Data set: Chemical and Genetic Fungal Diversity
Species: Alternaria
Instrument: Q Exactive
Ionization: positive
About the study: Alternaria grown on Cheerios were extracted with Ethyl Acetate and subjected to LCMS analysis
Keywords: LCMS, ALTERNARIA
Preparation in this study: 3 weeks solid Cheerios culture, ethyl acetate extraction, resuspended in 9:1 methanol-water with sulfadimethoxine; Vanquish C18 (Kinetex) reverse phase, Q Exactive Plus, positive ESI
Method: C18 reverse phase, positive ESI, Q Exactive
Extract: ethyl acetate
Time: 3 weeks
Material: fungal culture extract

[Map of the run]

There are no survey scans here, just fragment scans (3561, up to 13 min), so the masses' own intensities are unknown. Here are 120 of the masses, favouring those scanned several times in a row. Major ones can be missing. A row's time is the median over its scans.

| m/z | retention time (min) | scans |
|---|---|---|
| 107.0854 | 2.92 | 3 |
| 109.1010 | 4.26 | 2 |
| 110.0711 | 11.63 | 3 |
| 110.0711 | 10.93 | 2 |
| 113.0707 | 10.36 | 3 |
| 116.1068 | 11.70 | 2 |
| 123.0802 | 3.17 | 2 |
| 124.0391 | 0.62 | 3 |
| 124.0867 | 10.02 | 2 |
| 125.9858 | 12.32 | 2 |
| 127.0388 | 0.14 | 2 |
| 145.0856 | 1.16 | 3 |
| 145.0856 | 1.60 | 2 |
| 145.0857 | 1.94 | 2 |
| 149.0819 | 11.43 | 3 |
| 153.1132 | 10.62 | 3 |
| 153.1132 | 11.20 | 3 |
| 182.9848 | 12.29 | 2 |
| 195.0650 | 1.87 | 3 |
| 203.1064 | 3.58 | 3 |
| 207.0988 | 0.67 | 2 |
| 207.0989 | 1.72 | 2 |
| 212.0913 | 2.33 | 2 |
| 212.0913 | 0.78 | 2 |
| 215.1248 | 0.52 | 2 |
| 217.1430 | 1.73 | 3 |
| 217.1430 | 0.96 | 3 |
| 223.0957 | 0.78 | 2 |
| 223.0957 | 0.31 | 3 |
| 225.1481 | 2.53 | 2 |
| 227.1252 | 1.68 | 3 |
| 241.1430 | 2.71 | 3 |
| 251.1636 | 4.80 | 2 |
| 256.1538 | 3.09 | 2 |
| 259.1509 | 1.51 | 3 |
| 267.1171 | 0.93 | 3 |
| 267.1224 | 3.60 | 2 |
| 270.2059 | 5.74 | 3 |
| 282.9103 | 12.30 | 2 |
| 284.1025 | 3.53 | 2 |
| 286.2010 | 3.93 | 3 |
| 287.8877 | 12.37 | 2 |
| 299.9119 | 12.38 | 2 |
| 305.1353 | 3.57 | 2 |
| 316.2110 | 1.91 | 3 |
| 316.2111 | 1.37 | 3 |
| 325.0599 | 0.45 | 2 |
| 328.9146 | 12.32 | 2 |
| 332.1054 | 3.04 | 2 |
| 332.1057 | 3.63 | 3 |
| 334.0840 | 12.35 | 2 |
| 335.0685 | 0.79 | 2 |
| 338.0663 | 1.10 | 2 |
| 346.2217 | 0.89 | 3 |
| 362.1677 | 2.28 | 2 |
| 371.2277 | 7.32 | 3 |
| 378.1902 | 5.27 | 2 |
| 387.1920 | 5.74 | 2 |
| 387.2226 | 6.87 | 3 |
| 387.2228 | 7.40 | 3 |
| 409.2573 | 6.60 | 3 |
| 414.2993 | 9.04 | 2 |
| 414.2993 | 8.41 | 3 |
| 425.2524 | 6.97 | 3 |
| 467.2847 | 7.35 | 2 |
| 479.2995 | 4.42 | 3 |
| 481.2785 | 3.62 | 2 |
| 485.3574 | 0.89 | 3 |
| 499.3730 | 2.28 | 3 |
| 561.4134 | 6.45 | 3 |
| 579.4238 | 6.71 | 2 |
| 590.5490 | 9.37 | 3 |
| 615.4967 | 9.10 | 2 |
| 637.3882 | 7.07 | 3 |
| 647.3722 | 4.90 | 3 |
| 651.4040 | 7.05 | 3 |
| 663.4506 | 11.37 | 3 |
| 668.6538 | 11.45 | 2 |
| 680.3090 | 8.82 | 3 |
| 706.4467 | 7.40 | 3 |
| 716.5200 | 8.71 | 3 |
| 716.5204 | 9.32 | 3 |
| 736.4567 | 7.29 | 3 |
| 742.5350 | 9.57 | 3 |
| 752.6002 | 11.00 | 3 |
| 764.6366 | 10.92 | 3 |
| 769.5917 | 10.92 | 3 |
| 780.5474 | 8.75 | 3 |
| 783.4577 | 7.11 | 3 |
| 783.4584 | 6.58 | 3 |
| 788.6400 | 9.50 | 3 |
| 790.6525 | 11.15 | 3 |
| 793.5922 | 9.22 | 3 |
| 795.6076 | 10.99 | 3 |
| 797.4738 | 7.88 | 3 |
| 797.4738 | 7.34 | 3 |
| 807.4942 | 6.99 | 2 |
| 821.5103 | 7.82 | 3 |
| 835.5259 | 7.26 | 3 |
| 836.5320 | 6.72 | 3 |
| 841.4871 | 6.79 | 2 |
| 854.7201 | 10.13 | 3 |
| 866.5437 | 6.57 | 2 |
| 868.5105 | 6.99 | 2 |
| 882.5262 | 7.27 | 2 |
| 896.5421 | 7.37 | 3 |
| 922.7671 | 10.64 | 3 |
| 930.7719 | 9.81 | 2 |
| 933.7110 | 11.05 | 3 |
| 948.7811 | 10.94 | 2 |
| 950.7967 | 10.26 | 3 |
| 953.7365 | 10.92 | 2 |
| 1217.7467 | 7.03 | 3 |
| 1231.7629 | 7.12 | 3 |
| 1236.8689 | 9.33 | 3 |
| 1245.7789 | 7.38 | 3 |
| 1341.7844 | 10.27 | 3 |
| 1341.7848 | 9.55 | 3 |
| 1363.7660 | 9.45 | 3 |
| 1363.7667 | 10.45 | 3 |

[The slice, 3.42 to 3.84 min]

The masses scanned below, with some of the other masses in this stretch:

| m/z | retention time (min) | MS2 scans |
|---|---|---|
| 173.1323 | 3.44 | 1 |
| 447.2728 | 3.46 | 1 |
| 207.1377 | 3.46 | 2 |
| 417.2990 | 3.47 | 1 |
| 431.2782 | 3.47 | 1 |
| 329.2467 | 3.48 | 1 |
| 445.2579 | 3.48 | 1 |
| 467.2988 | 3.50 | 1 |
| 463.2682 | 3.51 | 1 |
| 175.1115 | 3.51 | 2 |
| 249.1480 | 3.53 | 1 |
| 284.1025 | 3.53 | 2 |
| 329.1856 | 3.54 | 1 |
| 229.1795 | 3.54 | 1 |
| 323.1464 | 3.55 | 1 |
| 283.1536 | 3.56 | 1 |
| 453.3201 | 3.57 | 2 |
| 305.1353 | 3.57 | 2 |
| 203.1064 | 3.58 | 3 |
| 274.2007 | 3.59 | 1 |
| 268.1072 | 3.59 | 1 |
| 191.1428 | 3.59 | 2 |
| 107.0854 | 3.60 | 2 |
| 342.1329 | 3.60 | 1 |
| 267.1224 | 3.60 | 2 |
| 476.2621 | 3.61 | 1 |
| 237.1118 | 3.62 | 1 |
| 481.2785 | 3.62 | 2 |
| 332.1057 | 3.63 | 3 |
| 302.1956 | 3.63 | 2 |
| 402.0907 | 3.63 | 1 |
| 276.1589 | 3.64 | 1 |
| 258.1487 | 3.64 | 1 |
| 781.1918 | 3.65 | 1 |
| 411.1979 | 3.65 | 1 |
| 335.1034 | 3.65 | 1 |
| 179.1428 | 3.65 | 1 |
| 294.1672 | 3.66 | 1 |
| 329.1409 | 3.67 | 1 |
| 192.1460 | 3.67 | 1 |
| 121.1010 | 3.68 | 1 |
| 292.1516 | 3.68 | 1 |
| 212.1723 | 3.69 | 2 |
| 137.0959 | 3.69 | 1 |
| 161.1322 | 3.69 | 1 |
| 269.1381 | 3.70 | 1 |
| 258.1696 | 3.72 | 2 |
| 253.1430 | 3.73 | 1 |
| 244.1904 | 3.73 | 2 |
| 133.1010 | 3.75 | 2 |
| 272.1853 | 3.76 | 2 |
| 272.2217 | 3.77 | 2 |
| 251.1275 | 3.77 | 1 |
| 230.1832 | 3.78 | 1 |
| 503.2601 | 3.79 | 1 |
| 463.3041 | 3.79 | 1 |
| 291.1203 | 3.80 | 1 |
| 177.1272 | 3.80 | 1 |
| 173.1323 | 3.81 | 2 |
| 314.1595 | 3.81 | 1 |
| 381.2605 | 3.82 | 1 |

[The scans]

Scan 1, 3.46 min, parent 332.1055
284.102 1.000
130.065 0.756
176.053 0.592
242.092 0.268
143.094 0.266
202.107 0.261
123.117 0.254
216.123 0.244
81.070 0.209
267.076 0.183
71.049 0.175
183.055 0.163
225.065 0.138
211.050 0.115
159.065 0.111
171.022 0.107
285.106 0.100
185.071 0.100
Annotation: Ion C16H18N3O3S+, likely [M+H]+ of C16H17N3O3S; structure open. Likely class: Indoles and derivatives.
Candidates for C16H17N3O3S [M+H]+, with the chance of each: CSC1(Cc2c[nH]c3ccccc23)NC(=O)C(C(C)=O)NC1=O (in silico): 0.11; CSC1(CO)C(=O)NC(=Cc2c[nH]c3ccccc23)C(=O)N1C: 0.05; none of these: 0.84
Fragment ions: 284.102 C15H14N3O3+ (CH4S lost); 267.076 C15H11N2O3+; 242.092 C13H12N3O2+ (C3H6OS lost); 225.065 C13H9N2O2+; 211.050 C12H7N2O2+; 185.071 C11H9N2O+; 183.055 C11H7N2O+; 176.053 C10H10NS+; 130.065 C9H8N+; 81.070 C6H9+; 71.049 C4H7O+

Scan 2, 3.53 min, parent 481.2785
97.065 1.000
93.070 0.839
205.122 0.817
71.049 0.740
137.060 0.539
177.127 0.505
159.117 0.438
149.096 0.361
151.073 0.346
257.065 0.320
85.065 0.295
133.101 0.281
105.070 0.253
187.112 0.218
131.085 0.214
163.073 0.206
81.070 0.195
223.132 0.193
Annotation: Ion formula probably C26H41O8+.
Fragment ions: 257.065 C11H13O7+; 223.132 C13H19O3+; 205.122 C13H17O2+; 187.112 C13H15O+; 177.127 C12H17O+; 159.117 C12H15+; 149.096 C10H13O+; 137.060 C8H9O2+; 133.101 C10H13+; 131.085 C10H11+; 105.070 C8H9+; 97.065 C6H9O+; 93.070 C7H9+; 85.065 C5H9O+; 81.070 C6H9+; 71.049 C4H7O+

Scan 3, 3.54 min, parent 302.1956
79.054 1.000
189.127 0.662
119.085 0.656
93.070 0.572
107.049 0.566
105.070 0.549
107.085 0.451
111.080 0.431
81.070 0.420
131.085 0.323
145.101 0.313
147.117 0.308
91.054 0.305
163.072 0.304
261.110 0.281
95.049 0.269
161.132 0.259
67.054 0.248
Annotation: Ion C15H28NO5+, likely [M+NH4]+ of C15H24O5; structure open.
Fragment ions: 189.127 C13H17O+; 161.132 C12H17+; 147.117 C11H15+; 145.101 C11H13+; 131.085 C10H11+; 119.085 C9H11+; 111.080 C7H11O+; 107.085 C8H11+; 107.049 C7H7O+; 105.070 C8H9+; 95.049 C6H7O+; 93.070 C7H9+; 91.054 C7H7+; 81.070 C6H9+; 79.054 C6H7+; 67.054 C5H7+

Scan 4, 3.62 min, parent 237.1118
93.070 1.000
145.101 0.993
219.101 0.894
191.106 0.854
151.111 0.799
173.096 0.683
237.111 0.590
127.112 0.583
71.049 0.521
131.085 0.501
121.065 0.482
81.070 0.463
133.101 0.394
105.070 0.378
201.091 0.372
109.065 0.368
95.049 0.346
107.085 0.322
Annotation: Ion formula C13H17O4+; adduct and structure open.
Fragment ions: 237.111 C13H17O4+ (precursor); 219.101 C13H15O3+ (H2O lost); 201.091 C13H13O2+ (2 H2O lost); 191.106 C12H15O2+ (CH2O2 lost); 173.096 C12H13O+ (CH2O2 + H2O lost); 151.111 C10H15O+ (C3H2O3 lost); 145.101 C11H13+ (C2H4O4 lost); 133.101 C10H13+; 131.085 C10H11+; 121.065 C8H9O+; 109.065 C7H9O+; 107.085 C8H11+; 105.070 C8H9+; 95.049 C6H7O+; 93.070 C7H9+; 81.070 C6H9+; 71.049 C4H7O+

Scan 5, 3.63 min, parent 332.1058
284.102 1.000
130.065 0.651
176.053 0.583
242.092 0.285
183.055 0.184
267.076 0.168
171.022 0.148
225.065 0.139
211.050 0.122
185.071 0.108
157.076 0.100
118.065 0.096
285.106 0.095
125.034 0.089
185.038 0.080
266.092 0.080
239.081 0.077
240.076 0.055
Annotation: Ion C16H18N3O3S+, likely [M+H]+ of C16H17N3O3S; structure open. Likely class: Indoles and derivatives.
Candidates for C16H17N3O3S [M+H]+, with the chance of each: CSC1(Cc2c[nH]c3ccccc23)NC(=O)C(C(C)=O)NC1=O (in silico): 0.11; CSC1(CO)C(=O)NC(=Cc2c[nH]c3ccccc23)C(=O)N1C: 0.05; none of these: 0.84
Fragment ions: 284.102 C15H14N3O3+ (CH4S lost); 267.076 C15H11N2O3+; 266.092 C15H12N3O2+; 242.092 C13H12N3O2+ (C3H6OS lost); 240.076 C13H10N3O2+ (C3H8OS lost); 239.081 C14H11N2O2+ (C2H7NOS lost); 225.065 C13H9N2O2+; 211.050 C12H7N2O2+; 185.071 C11H9N2O+; 183.055 C11H7N2O+; 176.053 C10H10NS+; 157.076 C10H9N2+; 130.065 C9H8N+; 125.034 C5H5N2O2+; 118.065 C8H8N+

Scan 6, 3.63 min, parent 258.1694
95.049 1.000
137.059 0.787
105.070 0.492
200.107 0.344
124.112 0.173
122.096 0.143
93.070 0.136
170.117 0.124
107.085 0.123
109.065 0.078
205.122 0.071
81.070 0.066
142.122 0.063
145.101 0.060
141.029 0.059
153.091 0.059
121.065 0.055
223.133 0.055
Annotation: Ion C13H24NO4+, likely [M+NH4]+ of C13H20O4; structure open.
Fragment ions: 223.133 C13H19O3+ (H2O + NH3 lost); 205.122 C13H17O2+ (2 H2O + NH3 lost); 170.117 C9H16NO2+ (C4H8O2 lost); 153.091 C9H13O2+; 145.101 C11H13+; 137.059 C8H9O2+; 121.065 C8H9O+; 109.065 C7H9O+; 107.085 C8H11+; 105.070 C8H9+; 95.049 C6H7O+; 93.070 C7H9+; 81.070 C6H9+

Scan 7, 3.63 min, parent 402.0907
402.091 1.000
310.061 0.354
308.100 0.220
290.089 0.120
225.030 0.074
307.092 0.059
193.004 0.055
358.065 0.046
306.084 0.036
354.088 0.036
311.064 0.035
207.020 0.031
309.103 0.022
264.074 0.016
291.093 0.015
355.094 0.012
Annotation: Ion C17H21N3NaO3S2+, likely [M+Na]+ of C17H21N3O3S2; structure open. Likely class: Carboxylic acids and derivatives.
Candidates for C17H21N3O3S2 [M+Na]+, with the chance of each: CSC1(Cc2c[nH]c3ccccc23)NC(=O)C(SC)(C(C)O)NC1=O: 0.36; CSC1(Cc2c[nH]c3ccccc23)N=C(O)C(CO)(SC)N(C)C1=O: 0.16; CSC1(CO)NC(=O)C(Cc2c[nH]c3ccccc23)(SC)N(C)C1=O: 0.04; none of these: 0.44
Fragment ions: 402.091 C17H21N3NaO3S2+ (precursor); 358.065 C15H17N3NaO2S2+ (C2H4O lost); 354.088 C16H17N3NaO3S+ (CH4S lost); 310.061 C14H13N3NaO2S+ (C3H8OS lost); 308.100 C15H15N3NaO3+ (C2H6S2 lost); 264.074 C13H11N3NaO2+; 193.004 C6H6N2NaO2S+

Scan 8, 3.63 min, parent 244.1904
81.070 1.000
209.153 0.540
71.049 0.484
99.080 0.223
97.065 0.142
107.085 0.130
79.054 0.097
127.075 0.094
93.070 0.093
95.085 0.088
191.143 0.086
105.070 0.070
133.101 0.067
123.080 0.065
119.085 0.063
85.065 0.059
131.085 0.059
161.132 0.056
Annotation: Ion C13H26NO3+, likely [M+NH4]+ of C13H22O3; structure open.
Fragment ions: 209.153 C13H21O2+ (H2O + NH3 lost); 191.143 C13H19O+ (2 H2O + NH3 lost); 161.132 C12H17+; 133.101 C10H13+; 131.085 C10H11+; 127.075 C7H11O2+; 123.080 C8H11O+; 119.085 C9H11+; 107.085 C8H11+; 105.070 C8H9+; 99.080 C6H11O+; 97.065 C6H9O+; 95.085 C7H11+; 93.070 C7H9+; 85.065 C5H9O+; 81.070 C6H9+; 79.054 C6H7+; 71.049 C4H7O+

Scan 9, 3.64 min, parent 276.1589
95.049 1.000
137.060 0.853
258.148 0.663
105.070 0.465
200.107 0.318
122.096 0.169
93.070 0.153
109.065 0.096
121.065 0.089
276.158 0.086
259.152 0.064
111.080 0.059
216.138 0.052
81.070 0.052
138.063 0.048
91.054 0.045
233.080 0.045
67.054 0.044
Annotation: Ion formula C16H22NO3+; adduct and structure open.
Fragment ions: 276.158 C16H22NO3+ (precursor); 258.148 C16H20NO2+ (H2O lost); 216.138 C14H18NO+ (C2H4O2 lost); 200.107 C13H14NO+ (C3H8O2 lost); 137.060 C8H9O2+; 122.096 C8H12N+; 121.065 C8H9O+; 111.080 C7H11O+; 109.065 C7H9O+; 105.070 C8H9+; 95.049 C6H7O+; 93.070 C7H9+; 91.054 C7H7+; 81.070 C6H9+; 67.054 C5H7+

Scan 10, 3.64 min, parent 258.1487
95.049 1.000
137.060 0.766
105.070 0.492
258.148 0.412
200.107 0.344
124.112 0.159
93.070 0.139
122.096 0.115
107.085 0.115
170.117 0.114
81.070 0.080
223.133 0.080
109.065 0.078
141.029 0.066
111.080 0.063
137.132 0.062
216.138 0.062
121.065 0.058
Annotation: Ion C16H20NO2+, likely [M+H]+ of C16H19NO2; structure open.
Fragment ions: 258.148 C16H20NO2+ (precursor); 216.138 C14H18NO+ (C2H2O lost); 200.107 C13H14NO+ (C3H6O lost); 170.117 C9H16NO2+ (C7H4 lost); 137.132 C10H17+; 137.060 C8H9O2+; 124.112 C8H14N+; 122.096 C8H12N+; 121.065 C8H9O+; 111.080 C7H11O+; 109.065 C7H9O+; 107.085 C8H11+; 105.070 C8H9+; 95.049 C6H7O+; 93.070 C7H9+; 81.070 C6H9+

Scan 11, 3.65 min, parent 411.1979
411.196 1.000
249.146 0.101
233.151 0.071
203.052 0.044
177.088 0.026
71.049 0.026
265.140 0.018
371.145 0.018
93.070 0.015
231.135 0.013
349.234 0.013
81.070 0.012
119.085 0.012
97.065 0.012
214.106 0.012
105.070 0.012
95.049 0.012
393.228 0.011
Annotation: Ion C19H32NaO8+, likely [M+Na]+ of C19H32O8; structure open.
Fragment ions: 411.196 C19H32NaO8+ (precursor); 265.140 C13H22NaO4+; 249.146 C13H22NaO3+; 233.151 C13H22NaO2+; 231.135 C13H20NaO2+; 203.052 C6H12NaO6+; 177.088 C9H14NaO2+; 119.085 C9H11+; 105.070 C8H9+; 97.065 C6H9O+; 95.049 C6H7O+; 93.070 C7H9+; 81.070 C6H9+; 71.049 C4H7O+

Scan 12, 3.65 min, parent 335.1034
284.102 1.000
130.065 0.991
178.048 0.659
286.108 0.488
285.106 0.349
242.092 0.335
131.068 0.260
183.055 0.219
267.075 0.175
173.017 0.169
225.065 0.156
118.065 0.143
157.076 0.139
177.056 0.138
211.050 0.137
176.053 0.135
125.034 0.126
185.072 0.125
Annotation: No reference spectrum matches. No formula scored well. Fragments with one fitting formula: 157.076 C10H9N2+, 130.065 C9H8N+, 125.034 C5H5N2O2+, 118.065 C8H8N+. Possible markers: 130.065 (indole methylene).

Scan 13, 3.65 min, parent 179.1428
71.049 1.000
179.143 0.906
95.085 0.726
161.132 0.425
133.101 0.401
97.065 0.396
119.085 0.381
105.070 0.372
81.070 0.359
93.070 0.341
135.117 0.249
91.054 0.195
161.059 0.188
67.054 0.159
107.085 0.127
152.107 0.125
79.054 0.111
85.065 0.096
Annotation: Ion formula C12H19O+; adduct and structure open.
Fragment ions: 179.143 C12H19O+ (precursor); 161.132 C12H17+ (H2O lost); 135.117 C10H15+ (C2H4O lost); 133.101 C10H13+ (C2H6O lost); 119.085 C9H11+ (C3H8O lost); 107.085 C8H11+ (C4H8O lost); 105.070 C8H9+ (C4H10O lost); 97.065 C6H9O+ (C6H10 lost); 95.085 C7H11+ (C5H8O lost); 93.070 C7H9+ (C5H10O lost); 91.054 C7H7+ (C5H12O lost); 85.065 C5H9O+ (C7H10 lost); 81.070 C6H9+ (C6H10O lost); 79.054 C6H7+; 71.049 C4H7O+; 67.054 C5H7+

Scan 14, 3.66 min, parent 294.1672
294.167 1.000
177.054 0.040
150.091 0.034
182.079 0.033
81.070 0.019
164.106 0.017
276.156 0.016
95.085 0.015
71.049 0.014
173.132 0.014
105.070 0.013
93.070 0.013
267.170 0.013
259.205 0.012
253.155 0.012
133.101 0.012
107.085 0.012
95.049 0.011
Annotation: Ion formula C14H25NNaO4+; adduct and structure open. This ion alone may not settle the call.
Fragment ions: 294.167 C14H25NNaO4+ (precursor); 276.156 C14H23NNaO3+ (H2O lost); 182.079 C7H13NNaO3+; 173.132 C13H17+; 164.106 C10H14NO+; 150.091 C9H12NO+; 133.101 C10H13+; 107.085 C8H11+; 105.070 C8H9+; 95.085 C7H11+; 95.049 C6H7O+; 93.070 C7H9+; 81.070 C6H9+; 71.049 C4H7O+

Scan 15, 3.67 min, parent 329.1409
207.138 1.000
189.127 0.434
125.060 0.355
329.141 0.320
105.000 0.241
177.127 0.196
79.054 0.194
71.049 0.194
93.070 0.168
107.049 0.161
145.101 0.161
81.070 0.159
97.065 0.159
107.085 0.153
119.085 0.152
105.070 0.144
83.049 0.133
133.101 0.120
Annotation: Ion C16H25O5S+, likely [M+H]+ of C16H24O5S; structure open.
Fragment ions: 329.141 C16H25O5S+ (precursor); 207.138 C13H19O2+; 189.127 C13H17O+; 177.127 C12H17O+; 145.101 C11H13+; 133.101 C10H13+; 125.060 C7H9O2+; 119.085 C9H11+; 107.085 C8H11+; 107.049 C7H7O+; 105.070 C8H9+; 105.000 C3H5O2S+; 97.065 C6H9O+; 93.070 C7H9+; 83.049 C5H7O+; 81.070 C6H9+; 79.054 C6H7+; 71.049 C4H7O+

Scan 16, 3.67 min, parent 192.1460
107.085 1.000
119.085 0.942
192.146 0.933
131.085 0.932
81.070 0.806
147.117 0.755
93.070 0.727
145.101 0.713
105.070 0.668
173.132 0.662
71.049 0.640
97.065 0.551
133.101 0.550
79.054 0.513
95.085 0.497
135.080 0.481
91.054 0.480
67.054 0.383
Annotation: Ion formula C13H19O+; adduct and structure open. The selected precursor is its M+1 isotope peak.

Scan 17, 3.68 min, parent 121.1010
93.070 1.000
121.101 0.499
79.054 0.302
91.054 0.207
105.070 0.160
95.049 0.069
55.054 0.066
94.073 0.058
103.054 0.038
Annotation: Ion formula C9H13+; adduct and structure open.
Fragment ions: 105.070 C8H9+ (CH4 lost); 93.070 C7H9+ (C2H4 lost); 91.054 C7H7+ (C2H6 lost); 79.054 C6H7+ (C3H6 lost); 55.054 C4H7+ (C5H6 lost)

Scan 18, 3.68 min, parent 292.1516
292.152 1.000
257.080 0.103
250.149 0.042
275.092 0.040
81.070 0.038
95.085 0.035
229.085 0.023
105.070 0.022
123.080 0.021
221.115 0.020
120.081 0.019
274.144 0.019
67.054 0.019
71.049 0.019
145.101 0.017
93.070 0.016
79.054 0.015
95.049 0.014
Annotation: Ion formula C14H23NNaO4+; adduct and structure open. Likely class: Carboxylic acids and derivatives. This ion alone may not settle the call.
Fragment ions: 292.152 C14H23NNaO4+ (precursor); 221.115 C11H18NaO3+ (C3H5NO lost); 145.101 C11H13+; 123.080 C8H11O+; 120.081 C8H10N+; 105.070 C8H9+; 95.085 C7H11+; 95.049 C6H7O+; 93.070 C7H9+; 81.070 C6H9+; 79.054 C6H7+; 71.049 C4H7O+; 67.054 C5H7+

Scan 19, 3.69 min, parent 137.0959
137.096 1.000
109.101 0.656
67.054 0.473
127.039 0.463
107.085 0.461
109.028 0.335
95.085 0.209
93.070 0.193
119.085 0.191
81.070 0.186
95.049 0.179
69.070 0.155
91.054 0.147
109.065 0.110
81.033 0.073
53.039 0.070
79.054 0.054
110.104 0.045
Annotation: Ion formula C9H13O+; adduct and structure open.
Fragment ions: 137.096 C9H13O+ (precursor); 119.085 C9H11+ (H2O lost); 109.101 C8H13+ (CO lost); 109.065 C7H9O+ (C2H4 lost); 107.085 C8H11+ (CH2O lost); 95.085 C7H11+ (C2H2O lost); 95.049 C6H7O+ (C3H6 lost); 93.070 C7H9+ (C2H4O lost); 91.054 C7H7+ (C2H6O lost); 81.070 C6H9+ (C3H4O lost); 81.033 C5H5O+ (C4H8 lost); 79.054 C6H7+ (C3H6O lost); 69.070 C5H9+ (C4H4O lost); 67.054 C5H7+ (C4H6O lost); 53.039 C4H5+ (C5H8O lost)

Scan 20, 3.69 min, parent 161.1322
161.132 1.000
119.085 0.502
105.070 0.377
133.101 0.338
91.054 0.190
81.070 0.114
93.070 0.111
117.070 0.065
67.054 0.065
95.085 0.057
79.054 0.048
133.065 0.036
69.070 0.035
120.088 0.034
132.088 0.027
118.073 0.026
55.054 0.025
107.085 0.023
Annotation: Ion formula C12H17+; adduct and structure open.
Fragment ions: 161.132 C12H17+ (precursor); 133.101 C10H13+ (C2H4 lost); 119.085 C9H11+ (C3H6 lost); 117.070 C9H9+ (C3H8 lost); 107.085 C8H11+ (C4H6 lost); 105.070 C8H9+ (C4H8 lost); 95.085 C7H11+ (C5H6 lost); 93.070 C7H9+ (C5H8 lost); 91.054 C7H7+ (C5H10 lost); 81.070 C6H9+ (C6H8 lost); 79.054 C6H7+ (C6H10 lost); 69.070 C5H9+ (C7H8 lost); 67.054 C5H7+ (C7H10 lost); 55.054 C4H7+

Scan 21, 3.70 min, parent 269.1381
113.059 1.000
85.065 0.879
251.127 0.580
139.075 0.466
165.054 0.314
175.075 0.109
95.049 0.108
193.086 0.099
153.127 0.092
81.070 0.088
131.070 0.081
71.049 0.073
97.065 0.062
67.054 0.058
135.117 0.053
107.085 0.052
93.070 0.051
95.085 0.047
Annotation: Ion formula C14H21O5+; adduct and structure open. Likely class: Organooxygen compounds.
Fragment ions: 251.127 C14H19O4+ (H2O lost); 193.086 C11H13O3+ (C3H8O2 lost); 175.075 C11H11O2+; 165.054 C9H9O3+; 153.127 C10H17O+; 139.075 C8H11O2+; 135.117 C10H15+; 131.070 C6H11O3+; 113.059 C6H9O2+; 107.085 C8H11+; 97.065 C6H9O+; 95.085 C7H11+; 95.049 C6H7O+; 93.070 C7H9+; 85.065 C5H9O+; 81.070 C6H9+; 71.049 C4H7O+; 67.054 C5H7+

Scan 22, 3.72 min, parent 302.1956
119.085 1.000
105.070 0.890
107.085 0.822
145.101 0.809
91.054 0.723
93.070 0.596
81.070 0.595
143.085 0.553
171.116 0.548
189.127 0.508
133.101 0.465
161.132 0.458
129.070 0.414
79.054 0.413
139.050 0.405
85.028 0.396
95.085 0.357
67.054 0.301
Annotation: Ion formula C15H28NO5+; adduct and structure open.
Fragment ions: 189.127 C13H17O+; 171.116 C13H15+; 161.132 C12H17+; 145.101 C11H13+; 143.085 C11H11+; 133.101 C10H13+; 129.070 C10H9+; 119.085 C9H11+; 107.085 C8H11+; 105.070 C8H9+; 95.085 C7H11+; 93.070 C7H9+; 91.054 C7H7+; 85.028 C4H5O2+; 81.070 C6H9+; 79.054 C6H7+; 67.054 C5H7+

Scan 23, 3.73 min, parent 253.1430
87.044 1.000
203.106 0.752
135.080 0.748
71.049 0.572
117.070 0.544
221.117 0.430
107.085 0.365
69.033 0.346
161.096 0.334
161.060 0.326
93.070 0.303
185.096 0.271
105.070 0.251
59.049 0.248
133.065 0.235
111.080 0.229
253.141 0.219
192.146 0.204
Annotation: Ion formula C14H21O4+; adduct and structure open.
Fragment ions: 253.141 C14H21O4+ (precursor); 221.117 C13H17O3+ (CH4O lost); 203.106 C13H15O2+; 185.096 C13H13O+; 161.096 C11H13O+ (C3H8O3 lost); 135.080 C9H11O+; 133.065 C9H9O+; 117.070 C9H9+; 111.080 C7H11O+; 107.085 C8H11+; 105.070 C8H9+; 93.070 C7H9+; 87.044 C4H7O2+; 71.049 C4H7O+; 69.033 C4H5O+; 59.049 C3H7O+

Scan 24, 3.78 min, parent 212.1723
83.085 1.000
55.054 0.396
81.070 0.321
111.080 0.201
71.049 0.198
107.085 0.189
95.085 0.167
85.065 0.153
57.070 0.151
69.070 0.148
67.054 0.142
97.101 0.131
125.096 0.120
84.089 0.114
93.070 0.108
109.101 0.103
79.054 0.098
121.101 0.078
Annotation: Ion formula probably C13H23O2+. The selected precursor is its M+1 isotope peak.

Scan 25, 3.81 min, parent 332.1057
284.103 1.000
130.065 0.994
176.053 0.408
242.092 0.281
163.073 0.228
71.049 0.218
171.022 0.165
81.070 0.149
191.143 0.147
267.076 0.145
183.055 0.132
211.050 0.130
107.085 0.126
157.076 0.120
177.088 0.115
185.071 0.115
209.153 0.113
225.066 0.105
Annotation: Ion C16H18N3O3S+, likely [M+H]+ of C16H17N3O3S; structure open. Likely class: Indoles and derivatives.
Candidates for C16H17N3O3S [M+H]+, with the chance of each: CSC1(Cc2c[nH]c3ccccc23)NC(=O)C(C(C)=O)NC1=O (in silico): 0.11; CSC1(CO)C(=O)NC(=Cc2c[nH]c3ccccc23)C(=O)N1C: 0.05; none of these: 0.84
Fragment ions: 284.103 C15H14N3O3+ (CH4S lost); 267.076 C15H11N2O3+; 242.092 C13H12N3O2+ (C3H6OS lost); 225.066 C13H9N2O2+; 211.050 C12H7N2O2+; 185.071 C11H9N2O+; 183.055 C11H7N2O+; 176.053 C10H10NS+; 157.076 C10H9N2+; 130.065 C9H8N+; 107.085 C8H11+; 81.070 C6H9+; 71.049 C4H7O+

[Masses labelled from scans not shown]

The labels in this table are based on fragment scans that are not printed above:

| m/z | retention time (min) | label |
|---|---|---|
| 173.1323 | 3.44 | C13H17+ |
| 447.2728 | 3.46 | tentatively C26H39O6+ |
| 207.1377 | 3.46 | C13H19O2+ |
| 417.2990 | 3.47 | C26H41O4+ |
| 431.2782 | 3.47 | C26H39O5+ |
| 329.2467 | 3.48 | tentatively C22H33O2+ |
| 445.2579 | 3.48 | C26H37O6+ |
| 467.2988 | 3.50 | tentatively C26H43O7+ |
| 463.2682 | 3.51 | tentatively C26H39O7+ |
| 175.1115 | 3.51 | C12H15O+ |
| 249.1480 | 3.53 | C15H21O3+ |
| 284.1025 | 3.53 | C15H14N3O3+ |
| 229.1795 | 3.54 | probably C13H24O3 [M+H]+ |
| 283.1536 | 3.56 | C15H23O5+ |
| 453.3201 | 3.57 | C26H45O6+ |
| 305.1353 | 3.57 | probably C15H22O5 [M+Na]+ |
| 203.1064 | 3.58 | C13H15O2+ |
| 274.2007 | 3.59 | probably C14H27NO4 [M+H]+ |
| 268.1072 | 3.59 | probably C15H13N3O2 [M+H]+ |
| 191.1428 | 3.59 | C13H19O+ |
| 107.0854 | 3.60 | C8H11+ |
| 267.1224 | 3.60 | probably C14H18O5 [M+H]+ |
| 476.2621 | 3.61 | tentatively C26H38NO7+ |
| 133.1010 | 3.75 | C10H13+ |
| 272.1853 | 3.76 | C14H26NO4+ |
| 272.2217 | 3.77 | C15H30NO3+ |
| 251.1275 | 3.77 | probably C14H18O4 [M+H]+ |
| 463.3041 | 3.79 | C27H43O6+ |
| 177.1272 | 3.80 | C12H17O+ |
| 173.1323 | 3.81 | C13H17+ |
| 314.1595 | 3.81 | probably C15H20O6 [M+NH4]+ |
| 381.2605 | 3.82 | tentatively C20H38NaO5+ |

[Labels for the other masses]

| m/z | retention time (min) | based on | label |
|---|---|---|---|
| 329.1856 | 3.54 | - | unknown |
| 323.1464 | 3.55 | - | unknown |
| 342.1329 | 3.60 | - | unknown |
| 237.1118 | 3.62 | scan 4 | C13H17O4+ |
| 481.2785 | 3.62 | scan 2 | tentatively C26H41O8+ |
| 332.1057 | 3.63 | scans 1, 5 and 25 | probably C16H17N3O3S [M+H]+ |
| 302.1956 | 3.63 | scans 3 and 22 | probably C15H24O5 [M+NH4]+ |
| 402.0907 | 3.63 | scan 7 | probably C17H21N3O3S2 [M+Na]+ |
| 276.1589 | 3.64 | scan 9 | C16H22NO3+ |
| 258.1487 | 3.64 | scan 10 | probably C16H19NO2 [M+H]+ |
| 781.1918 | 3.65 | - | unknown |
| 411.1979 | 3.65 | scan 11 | probably C19H32O8 [M+Na]+ |
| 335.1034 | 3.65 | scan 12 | unknown |
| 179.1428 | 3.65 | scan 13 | C12H19O+ |
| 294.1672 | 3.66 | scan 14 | probably C14H25NNaO4+ |
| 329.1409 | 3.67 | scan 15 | probably C16H24O5S [M+H]+ |
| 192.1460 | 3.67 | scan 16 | perhaps an isotope peak of C13H19O+ |
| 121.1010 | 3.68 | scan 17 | C9H13+ |
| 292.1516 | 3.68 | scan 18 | probably C14H23NNaO4+ |
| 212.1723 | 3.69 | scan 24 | perhaps an isotope peak of C13H23O2+ |
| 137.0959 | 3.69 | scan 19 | C9H13O+ |
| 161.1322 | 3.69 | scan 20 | C12H17+ |
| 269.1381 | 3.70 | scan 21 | C14H21O5+ |
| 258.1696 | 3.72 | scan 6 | probably C13H20O4 [M+NH4]+ |
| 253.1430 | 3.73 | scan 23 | C14H21O4+ |
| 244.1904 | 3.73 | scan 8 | probably C13H22O3 [M+NH4]+ |
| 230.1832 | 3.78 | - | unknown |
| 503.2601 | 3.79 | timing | probably [2M+Na]+ of the molecule that gives 258.1696 (C13H20O4) |
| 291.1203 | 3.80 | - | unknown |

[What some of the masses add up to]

- At 3.72 min, 2 masses probably come from one molecule, C13H20O4: 258.1696 [M+NH4]+ and 503.2601 [2M+Na]+.